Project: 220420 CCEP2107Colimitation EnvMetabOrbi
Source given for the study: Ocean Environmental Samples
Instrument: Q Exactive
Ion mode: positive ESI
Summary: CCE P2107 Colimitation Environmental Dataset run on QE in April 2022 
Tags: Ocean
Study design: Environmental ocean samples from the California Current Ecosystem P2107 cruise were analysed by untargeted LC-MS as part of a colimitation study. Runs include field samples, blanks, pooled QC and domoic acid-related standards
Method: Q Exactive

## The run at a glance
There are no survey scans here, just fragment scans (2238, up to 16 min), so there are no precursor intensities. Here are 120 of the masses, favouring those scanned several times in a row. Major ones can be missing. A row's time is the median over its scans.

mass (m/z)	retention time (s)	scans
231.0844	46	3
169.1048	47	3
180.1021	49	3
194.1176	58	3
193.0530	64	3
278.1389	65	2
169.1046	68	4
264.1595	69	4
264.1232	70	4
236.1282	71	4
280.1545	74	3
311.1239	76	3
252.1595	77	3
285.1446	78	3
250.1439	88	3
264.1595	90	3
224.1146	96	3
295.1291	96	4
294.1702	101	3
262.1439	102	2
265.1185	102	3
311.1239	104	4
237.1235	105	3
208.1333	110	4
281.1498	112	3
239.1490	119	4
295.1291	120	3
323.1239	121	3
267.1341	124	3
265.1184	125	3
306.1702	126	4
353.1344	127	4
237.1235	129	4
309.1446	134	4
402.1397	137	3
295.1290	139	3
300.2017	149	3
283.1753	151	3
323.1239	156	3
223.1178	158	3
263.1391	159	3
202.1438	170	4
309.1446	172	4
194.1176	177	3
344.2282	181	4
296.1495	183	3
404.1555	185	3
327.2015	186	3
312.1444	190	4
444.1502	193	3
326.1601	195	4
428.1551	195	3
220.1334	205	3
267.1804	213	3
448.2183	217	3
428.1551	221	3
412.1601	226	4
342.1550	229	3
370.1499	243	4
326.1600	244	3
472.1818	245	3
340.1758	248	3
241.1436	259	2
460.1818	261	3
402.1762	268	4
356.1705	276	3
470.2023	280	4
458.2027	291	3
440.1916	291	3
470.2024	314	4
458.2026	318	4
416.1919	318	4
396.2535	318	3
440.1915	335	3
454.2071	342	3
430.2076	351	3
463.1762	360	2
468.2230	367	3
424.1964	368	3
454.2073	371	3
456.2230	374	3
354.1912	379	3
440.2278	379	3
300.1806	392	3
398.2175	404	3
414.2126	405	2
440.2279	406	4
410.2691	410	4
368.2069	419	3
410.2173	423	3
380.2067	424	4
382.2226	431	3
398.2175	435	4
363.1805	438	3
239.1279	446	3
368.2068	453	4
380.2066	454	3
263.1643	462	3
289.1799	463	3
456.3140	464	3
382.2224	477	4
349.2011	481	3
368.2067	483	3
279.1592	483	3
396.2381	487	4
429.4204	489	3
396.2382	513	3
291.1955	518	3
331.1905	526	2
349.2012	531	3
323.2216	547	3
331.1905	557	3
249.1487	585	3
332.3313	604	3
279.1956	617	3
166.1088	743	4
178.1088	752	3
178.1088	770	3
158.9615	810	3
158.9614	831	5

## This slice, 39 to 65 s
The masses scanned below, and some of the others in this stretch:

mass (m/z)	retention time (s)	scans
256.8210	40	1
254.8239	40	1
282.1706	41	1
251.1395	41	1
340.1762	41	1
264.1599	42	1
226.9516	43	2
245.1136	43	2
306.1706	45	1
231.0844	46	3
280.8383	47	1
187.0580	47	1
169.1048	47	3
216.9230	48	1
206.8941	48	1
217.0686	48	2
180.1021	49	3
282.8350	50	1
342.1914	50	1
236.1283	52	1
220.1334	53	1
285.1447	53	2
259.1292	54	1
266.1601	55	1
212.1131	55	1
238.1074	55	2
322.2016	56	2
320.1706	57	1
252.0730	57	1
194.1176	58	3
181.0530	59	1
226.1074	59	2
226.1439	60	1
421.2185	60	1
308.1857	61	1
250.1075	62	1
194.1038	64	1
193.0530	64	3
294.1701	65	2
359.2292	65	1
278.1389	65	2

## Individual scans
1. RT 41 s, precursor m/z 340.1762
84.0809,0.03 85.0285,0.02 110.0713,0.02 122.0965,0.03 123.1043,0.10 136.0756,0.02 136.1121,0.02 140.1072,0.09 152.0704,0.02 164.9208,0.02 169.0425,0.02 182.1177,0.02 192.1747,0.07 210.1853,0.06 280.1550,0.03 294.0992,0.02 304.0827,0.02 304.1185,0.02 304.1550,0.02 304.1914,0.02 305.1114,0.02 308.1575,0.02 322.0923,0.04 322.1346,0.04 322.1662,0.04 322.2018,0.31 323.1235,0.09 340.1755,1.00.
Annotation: Mass differences fit H2O to 322.1662, C2H4O2 to 280.1550. By mass alone: 140.1072 C8H14NO+, 136.1121 C9H14N+, 122.0965 C8H12N+, 110.0713 C5H8N3+, 85.0285 C4H5O2+, 84.0809 C5H10N+. Formula: undetermined. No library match.

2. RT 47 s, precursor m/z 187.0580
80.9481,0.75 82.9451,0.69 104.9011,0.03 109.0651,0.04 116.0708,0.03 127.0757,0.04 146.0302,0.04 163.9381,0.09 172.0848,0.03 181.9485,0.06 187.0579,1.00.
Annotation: Ion formula probably C6H12NaO5+. This scan alone may not settle the call. Some main peaks are unassigned, so the spectrum may be mixed.

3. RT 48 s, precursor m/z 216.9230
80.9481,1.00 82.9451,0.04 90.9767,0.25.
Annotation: Probably not a sample metabolite as such: salt cluster ion, C2O2ClF3Na3+. (p = 0.97)

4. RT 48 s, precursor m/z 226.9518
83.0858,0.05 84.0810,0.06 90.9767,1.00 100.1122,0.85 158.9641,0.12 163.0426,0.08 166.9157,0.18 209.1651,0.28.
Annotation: Reads as salt cluster ion. This scan alone may not settle the call. (p = 0.78)

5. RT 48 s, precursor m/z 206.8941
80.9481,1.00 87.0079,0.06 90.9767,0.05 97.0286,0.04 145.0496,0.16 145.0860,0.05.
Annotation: Probably not a sample metabolite as such: salt cluster ion, CHO2Cl2Na4+. (p = 0.93)

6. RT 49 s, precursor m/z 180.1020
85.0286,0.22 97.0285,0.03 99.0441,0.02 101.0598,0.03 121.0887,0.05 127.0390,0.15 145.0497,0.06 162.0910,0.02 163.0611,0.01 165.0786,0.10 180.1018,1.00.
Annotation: By mass alone: 162.0910 C10H12NO+, 101.0598 C5H9O2+, 99.0441 C5H7O2+, 97.0285 C5H5O2+, 85.0286 C4H5O2+. Formula: undetermined. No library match.

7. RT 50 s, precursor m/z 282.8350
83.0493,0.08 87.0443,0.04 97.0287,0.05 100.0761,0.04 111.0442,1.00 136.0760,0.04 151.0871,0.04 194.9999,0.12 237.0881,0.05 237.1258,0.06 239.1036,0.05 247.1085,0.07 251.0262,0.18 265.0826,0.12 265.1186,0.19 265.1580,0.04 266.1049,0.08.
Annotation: Reads as inorganic or metal-containing ion. This scan alone may not settle the call. (p = 0.78)

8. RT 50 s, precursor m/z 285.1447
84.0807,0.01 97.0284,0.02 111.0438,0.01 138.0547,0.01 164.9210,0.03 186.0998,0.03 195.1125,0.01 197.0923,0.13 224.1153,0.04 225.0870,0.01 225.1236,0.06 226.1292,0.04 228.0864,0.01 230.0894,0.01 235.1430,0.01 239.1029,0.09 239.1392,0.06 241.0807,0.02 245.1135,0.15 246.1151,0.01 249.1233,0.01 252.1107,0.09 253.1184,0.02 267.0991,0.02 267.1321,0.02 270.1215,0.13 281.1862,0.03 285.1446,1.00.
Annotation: Likely Palythene, CC=CNC1=C(OC)C(=NCC(=O)O)CC(O)(CO)C1 (C13H20N2O5, [M+H]+). (p = 0.72). Likely class: Carboxylic acids and derivatives.
Peak formulas, by exact mass: 285.1446: C13H21N2O5+ precursor | 270.1215: C12H18N2O5+• | 253.1184: C12H17N2O4+ loss of CH4O | 252.1107: C12H16N2O4+• | 249.1233: C13H17N2O3+ loss of 2 H2O | 245.1135: C10H17N2O5+ loss of C3H4 | 239.1392: C12H19N2O3+ loss of CH2O2 | 239.1029: C11H15N2O4+ loss of C2H6O | 228.0864: C10H14NO5+ from *C1=C(OC)C(=NCC(=O)O)CC(O)(CO)C1 | 225.1236: C11H17N2O3+ from *N=C1CC(O)(CO)CC(NC=CC)=C1OC | 225.0870: C10H13N2O4+ loss of C3H8O | 224.1153: C11H16N2O3+• | 197.0923: C9H13N2O3+ loss of C4H8O2 | 195.1125: C10H15N2O2+ loss of C3H6O3 | 138.0547: C7H8NO2+ loss of C6H13NO3 | 111.0438: C6H7O2+ loss of C7H14N2O3 | 97.0284: C5H5O2+ loss of C8H16N2O3 | 84.0807: C5H10N+
Possible structures for C13H20N2O5 [M+H]+ (probability): Palythene, CC=CNC1=C(OC)C(=NCC(=O)O)CC(O)(CO)C1: 0.72 | none of these: 0.28

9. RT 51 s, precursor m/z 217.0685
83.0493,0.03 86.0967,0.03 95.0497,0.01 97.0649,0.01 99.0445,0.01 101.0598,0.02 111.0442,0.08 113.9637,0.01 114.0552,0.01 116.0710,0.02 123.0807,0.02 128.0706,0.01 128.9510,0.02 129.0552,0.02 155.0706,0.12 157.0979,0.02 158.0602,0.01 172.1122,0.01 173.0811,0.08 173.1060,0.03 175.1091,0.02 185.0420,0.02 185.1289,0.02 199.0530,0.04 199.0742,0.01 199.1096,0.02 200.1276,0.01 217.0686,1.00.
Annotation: Mass differences fit CH4O to 185.0420. By mass alone: 114.0552 C5H8NO2+, 101.0598 C5H9O2+. Formula: undetermined. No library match.

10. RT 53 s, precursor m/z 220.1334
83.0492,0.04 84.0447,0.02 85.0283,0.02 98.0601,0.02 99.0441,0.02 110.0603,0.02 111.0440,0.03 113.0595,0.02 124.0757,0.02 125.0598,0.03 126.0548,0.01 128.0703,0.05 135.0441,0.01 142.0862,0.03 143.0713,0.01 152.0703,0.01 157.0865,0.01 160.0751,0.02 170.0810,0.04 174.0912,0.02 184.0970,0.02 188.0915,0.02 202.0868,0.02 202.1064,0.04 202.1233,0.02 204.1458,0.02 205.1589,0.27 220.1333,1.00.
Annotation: Composition C13H18NO2+; not identified further.

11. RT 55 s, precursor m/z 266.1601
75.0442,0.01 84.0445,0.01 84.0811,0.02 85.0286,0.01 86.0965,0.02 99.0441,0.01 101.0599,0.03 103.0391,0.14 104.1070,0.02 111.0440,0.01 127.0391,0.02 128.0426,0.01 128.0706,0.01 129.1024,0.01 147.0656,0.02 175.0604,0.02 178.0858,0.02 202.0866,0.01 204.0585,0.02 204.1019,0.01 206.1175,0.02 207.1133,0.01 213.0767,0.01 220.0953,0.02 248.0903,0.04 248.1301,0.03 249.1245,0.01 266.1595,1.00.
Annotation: Ion formula probably C11H24NO6+. This scan alone may not settle the call. (p = 0.87).
Peak formulas, by exact mass: 266.1595: C11H24NO6+ precursor | 178.0858: C10H12NO2+ | 147.0656: C6H11O4+ loss of C5H13NO2 | 128.0706: C6H10NO2+ | 127.0391: C6H7O3+ | 111.0440: C6H7O2+ | 104.1070: C5H14NO+ loss of C6H10O5 | 103.0391: C4H7O3+ loss of C7H17NO3 | 101.0599: C5H9O2+ loss of C6H15NO4 | 99.0441: C5H7O2+ | 86.0965: C5H12N+ loss of C6H12O6 | 85.0286: C4H5O2+ | 84.0811: C5H10N+ loss of C6H14O6 | 84.0445: C4H6NO+ | 75.0442: C3H7O2+ loss of C8H17NO4

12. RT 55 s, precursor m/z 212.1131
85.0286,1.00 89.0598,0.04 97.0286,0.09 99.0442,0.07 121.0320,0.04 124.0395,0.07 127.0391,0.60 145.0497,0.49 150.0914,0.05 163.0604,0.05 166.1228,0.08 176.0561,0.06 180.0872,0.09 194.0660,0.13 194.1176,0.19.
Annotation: [M+NH4]+ of C7H14O6; a weak lead is Methyl beta-galactoside, COC1OC(CO)C(O)C(O)C1O or something close to it. (p = 0.67). Likely class: Organooxygen compounds.
Peak formulas, by exact mass: 180.0872: C6H14NO5+ loss of CH4O | 163.0604: C6H11O5+ | 145.0497: C6H9O4+ | 127.0391: C6H7O3+ | 99.0442: C5H7O2+ | 97.0286: C5H5O2+ | 89.0598: C4H9O2+ loss of C3H9NO4 | 85.0286: C4H5O2+

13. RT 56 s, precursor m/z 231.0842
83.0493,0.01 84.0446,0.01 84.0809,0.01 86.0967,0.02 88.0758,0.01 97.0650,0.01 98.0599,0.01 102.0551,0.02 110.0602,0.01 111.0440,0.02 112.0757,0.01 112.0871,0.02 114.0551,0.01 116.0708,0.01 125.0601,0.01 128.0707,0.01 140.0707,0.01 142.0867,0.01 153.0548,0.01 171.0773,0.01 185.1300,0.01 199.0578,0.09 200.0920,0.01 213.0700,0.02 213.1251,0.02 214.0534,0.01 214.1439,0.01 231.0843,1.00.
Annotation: Mass differences fit CH4O to 199.0578. By mass alone: 140.0707 C7H10NO2+, 128.0707 C6H10NO2+, 114.0551 C5H8NO2+, 112.0871 C5H10N3+, 112.0757 C6H10NO+, 110.0602 C6H8NO+, 102.0551 C4H8NO2+, 98.0599 C5H8NO+, 88.0758 C4H10NO+, 84.0809 C5H10N+, 84.0446 C4H6NO+. Often a marker: 84.0446 (glutamate or glutamine fragment); isomers are possible. Formula: undetermined. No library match.

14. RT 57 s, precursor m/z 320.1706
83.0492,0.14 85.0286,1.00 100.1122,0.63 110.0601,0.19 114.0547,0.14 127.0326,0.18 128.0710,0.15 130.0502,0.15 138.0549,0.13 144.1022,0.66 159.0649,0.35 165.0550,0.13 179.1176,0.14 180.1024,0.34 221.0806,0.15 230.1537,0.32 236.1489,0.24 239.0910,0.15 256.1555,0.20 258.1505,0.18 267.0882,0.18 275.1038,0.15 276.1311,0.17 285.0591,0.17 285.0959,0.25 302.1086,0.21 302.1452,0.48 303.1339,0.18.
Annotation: Mass differences fit CH2O2 + H2O to 256.1555. By mass alone: 144.1022 C7H14NO2+, 130.0502 C5H8NO3+, 128.0710 C6H10NO2+, 114.0547 C5H8NO2+, 110.0601 C6H8NO+, 100.1122 C6H14N+, 85.0286 C4H5O2+, 83.0492 C5H7O+. Ranked ion formulas (unconfirmed): C14H26NO7+ 0.39. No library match.

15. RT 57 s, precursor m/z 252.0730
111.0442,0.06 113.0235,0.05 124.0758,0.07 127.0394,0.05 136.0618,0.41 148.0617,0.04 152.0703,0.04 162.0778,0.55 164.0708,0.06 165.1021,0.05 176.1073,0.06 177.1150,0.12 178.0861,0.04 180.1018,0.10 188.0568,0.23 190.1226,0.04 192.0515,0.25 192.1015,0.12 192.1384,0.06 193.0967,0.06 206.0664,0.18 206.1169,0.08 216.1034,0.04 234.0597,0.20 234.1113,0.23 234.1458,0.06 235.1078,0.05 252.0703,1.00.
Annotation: Tentatively 2-(9H-purin-6-ylamino)butanedioic acid, O=C(O)CC(Nc1ncnc2[nH]cnc12)C(=O)O (C9H9N5O4, [M+H]+). (p = 0.70). Likely class: Carboxylic acids and derivatives.
Peak formulas, by exact mass: 252.0703: C9H10N5O4+ precursor | 192.0515: C7H6N5O2+ loss of C2H4O2 | 188.0568: C8H6N5O+ loss of CH2O2 + H2O | 162.0778: C7H8N5+ loss of C2H2O4 | 148.0617: C6H6N5+ loss of C3H4O4 | 136.0618: C5H6N5+ loss of C4H4O4 | 127.0394: C6H7O3+ loss of C3H3N5O | 124.0758: C7H10NO+ loss of C2N4O3 | 113.0235: C5H5O3+ loss of C4H5N5O | 111.0442: C6H7O2+ loss of C3H3N5O2
Possible structures for C9H9N5O4 [M+H]+ (probability): 2-(9H-purin-6-ylamino)butanedioic acid, O=C(O)CC(Nc1ncnc2[nH]cnc12)C(=O)O: 0.70 | none of these: 0.30

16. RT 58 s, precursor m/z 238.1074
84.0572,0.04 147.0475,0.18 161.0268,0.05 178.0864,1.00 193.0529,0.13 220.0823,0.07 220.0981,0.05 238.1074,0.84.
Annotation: Ion C12H16NO4+, likely [M+H]+ of C12H15NO4; structure open. (p = 0.89).
Peak formulas, by exact mass: 238.1074: C12H16NO4+ precursor | 178.0864: C10H12NO2+ loss of C2H4O2

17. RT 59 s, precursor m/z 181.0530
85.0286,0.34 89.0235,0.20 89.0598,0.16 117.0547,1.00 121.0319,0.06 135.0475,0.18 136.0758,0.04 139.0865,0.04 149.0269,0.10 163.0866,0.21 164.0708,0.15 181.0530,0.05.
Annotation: Composition C6H13O4S+; not identified further. (p = 0.97).
Peak formulas, by exact mass: 181.0530: C6H13O4S+ precursor | 149.0269: C5H9O3S+ loss of CH4O | 135.0475: C5H11O2S+ loss of CH2O2 | 121.0319: C4H9O2S+ loss of C2H4O2 | 117.0547: C5H9O3+ loss of CH4OS | 89.0598: C4H9O2+ loss of C2H4O2S | 89.0235: C3H5O3+ loss of C3H8OS | 85.0286: C4H5O2+

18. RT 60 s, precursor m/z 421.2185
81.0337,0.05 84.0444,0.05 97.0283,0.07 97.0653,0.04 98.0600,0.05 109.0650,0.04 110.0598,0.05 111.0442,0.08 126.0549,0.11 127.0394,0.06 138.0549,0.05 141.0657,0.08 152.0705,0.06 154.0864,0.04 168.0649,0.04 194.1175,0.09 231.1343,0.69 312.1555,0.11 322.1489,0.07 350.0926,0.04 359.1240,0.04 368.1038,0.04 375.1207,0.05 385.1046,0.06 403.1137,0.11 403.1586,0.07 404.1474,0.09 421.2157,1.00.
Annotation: By mass alone: 154.0864 C8H12NO2+, 152.0705 C8H10NO2+, 141.0657 C6H9N2O2+, 138.0549 C7H8NO2+, 127.0394 C6H7O3+, 126.0549 C6H8NO2+, 111.0442 C6H7O2+, 110.0598 C6H8NO+, 109.0650 C7H9O+, 98.0600 C5H8NO+, 97.0653 C6H9O+, 97.0283 C5H5O2+, 84.0444 C4H6NO+, 81.0337 C5H5O+. Ranked ion formulas (unconfirmed): C18H33N2O9+ 0.14. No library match.

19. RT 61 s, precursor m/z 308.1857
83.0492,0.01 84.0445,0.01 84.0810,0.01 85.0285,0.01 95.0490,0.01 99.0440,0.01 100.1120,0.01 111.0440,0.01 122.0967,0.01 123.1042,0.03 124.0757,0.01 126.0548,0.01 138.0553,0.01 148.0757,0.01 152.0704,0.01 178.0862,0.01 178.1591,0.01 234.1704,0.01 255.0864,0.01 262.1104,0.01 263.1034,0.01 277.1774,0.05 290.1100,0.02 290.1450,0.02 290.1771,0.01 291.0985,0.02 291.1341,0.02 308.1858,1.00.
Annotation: Ion formula probably C17H26NO4+.

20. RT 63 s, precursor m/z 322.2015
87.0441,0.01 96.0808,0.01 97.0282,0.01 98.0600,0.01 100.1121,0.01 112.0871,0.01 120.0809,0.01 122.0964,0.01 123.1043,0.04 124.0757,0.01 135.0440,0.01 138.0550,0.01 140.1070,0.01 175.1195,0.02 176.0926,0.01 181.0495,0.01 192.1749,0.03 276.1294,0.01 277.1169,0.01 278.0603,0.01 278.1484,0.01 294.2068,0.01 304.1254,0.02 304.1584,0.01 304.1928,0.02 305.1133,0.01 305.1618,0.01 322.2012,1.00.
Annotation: Ion C18H28NO4+, likely [M+H]+ of C18H27NO4; structure open. (p = 0.76).
Peak formulas, by exact mass: 322.2012: C18H28NO4+ precursor | 294.2068: C17H28NO3+ loss of CO | 192.1749: C13H22N+ loss of C5H6O4 | 181.0495: C9H9O4+ loss of C9H19N | 176.0926: C7H14NO4+ loss of C11H14 | 140.1070: C8H14NO+ loss of C10H14O3 | 138.0550: C7H8NO2+ loss of C11H20O2 | 135.0440: C8H7O2+ loss of C10H21NO2 | 124.0757: C7H10NO+ loss of C11H18O3 | 122.0964: C8H12N+ | 120.0809: C8H10N+ | 100.1121: C6H14N+ | 98.0600: C5H8NO+ | 97.0282: C5H5O2+ | 96.0808: C6H10N+ | 87.0441: C4H7O2+

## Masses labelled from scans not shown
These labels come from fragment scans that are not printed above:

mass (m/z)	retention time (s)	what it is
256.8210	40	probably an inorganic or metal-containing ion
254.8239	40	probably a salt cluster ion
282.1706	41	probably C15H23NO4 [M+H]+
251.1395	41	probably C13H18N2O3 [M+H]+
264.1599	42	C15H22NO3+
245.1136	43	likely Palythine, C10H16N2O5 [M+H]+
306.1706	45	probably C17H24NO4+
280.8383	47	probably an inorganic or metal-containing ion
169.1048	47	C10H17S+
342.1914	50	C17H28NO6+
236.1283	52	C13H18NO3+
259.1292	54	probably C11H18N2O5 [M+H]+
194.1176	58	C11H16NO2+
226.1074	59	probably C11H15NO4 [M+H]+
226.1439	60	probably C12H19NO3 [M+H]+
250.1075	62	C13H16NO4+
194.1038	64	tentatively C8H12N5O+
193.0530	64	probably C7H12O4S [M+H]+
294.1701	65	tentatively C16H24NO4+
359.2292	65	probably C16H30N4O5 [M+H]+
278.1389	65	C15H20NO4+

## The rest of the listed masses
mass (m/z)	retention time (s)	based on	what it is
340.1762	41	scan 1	unknown
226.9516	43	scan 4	probably a salt cluster ion
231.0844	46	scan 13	unknown
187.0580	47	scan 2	tentatively C6H12NaO5+ (the spectrum may be mixed)
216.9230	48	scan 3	probably a salt cluster ion
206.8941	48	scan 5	probably a salt cluster ion
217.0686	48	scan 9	unknown
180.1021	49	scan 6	unknown
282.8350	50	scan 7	probably an inorganic or metal-containing ion
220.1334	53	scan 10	probably C13H18NO2+
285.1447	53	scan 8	likely Palythene, C13H20N2O5 [M+H]+
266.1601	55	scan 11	tentatively C11H24NO6+
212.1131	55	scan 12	tentatively Methyl beta-galactoside or an isomer, C7H14O6 [M+NH4]+
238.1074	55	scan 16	probably C12H15NO4 [M+H]+
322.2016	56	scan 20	probably C18H27NO4 [M+H]+
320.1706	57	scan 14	unknown
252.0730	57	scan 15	tentatively 2-(9H-purin-6-ylamino)butanedioic acid, C9H9N5O4 [M+H]+
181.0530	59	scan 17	C6H13O4S+
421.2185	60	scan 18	unknown
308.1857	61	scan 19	tentatively C17H26NO4+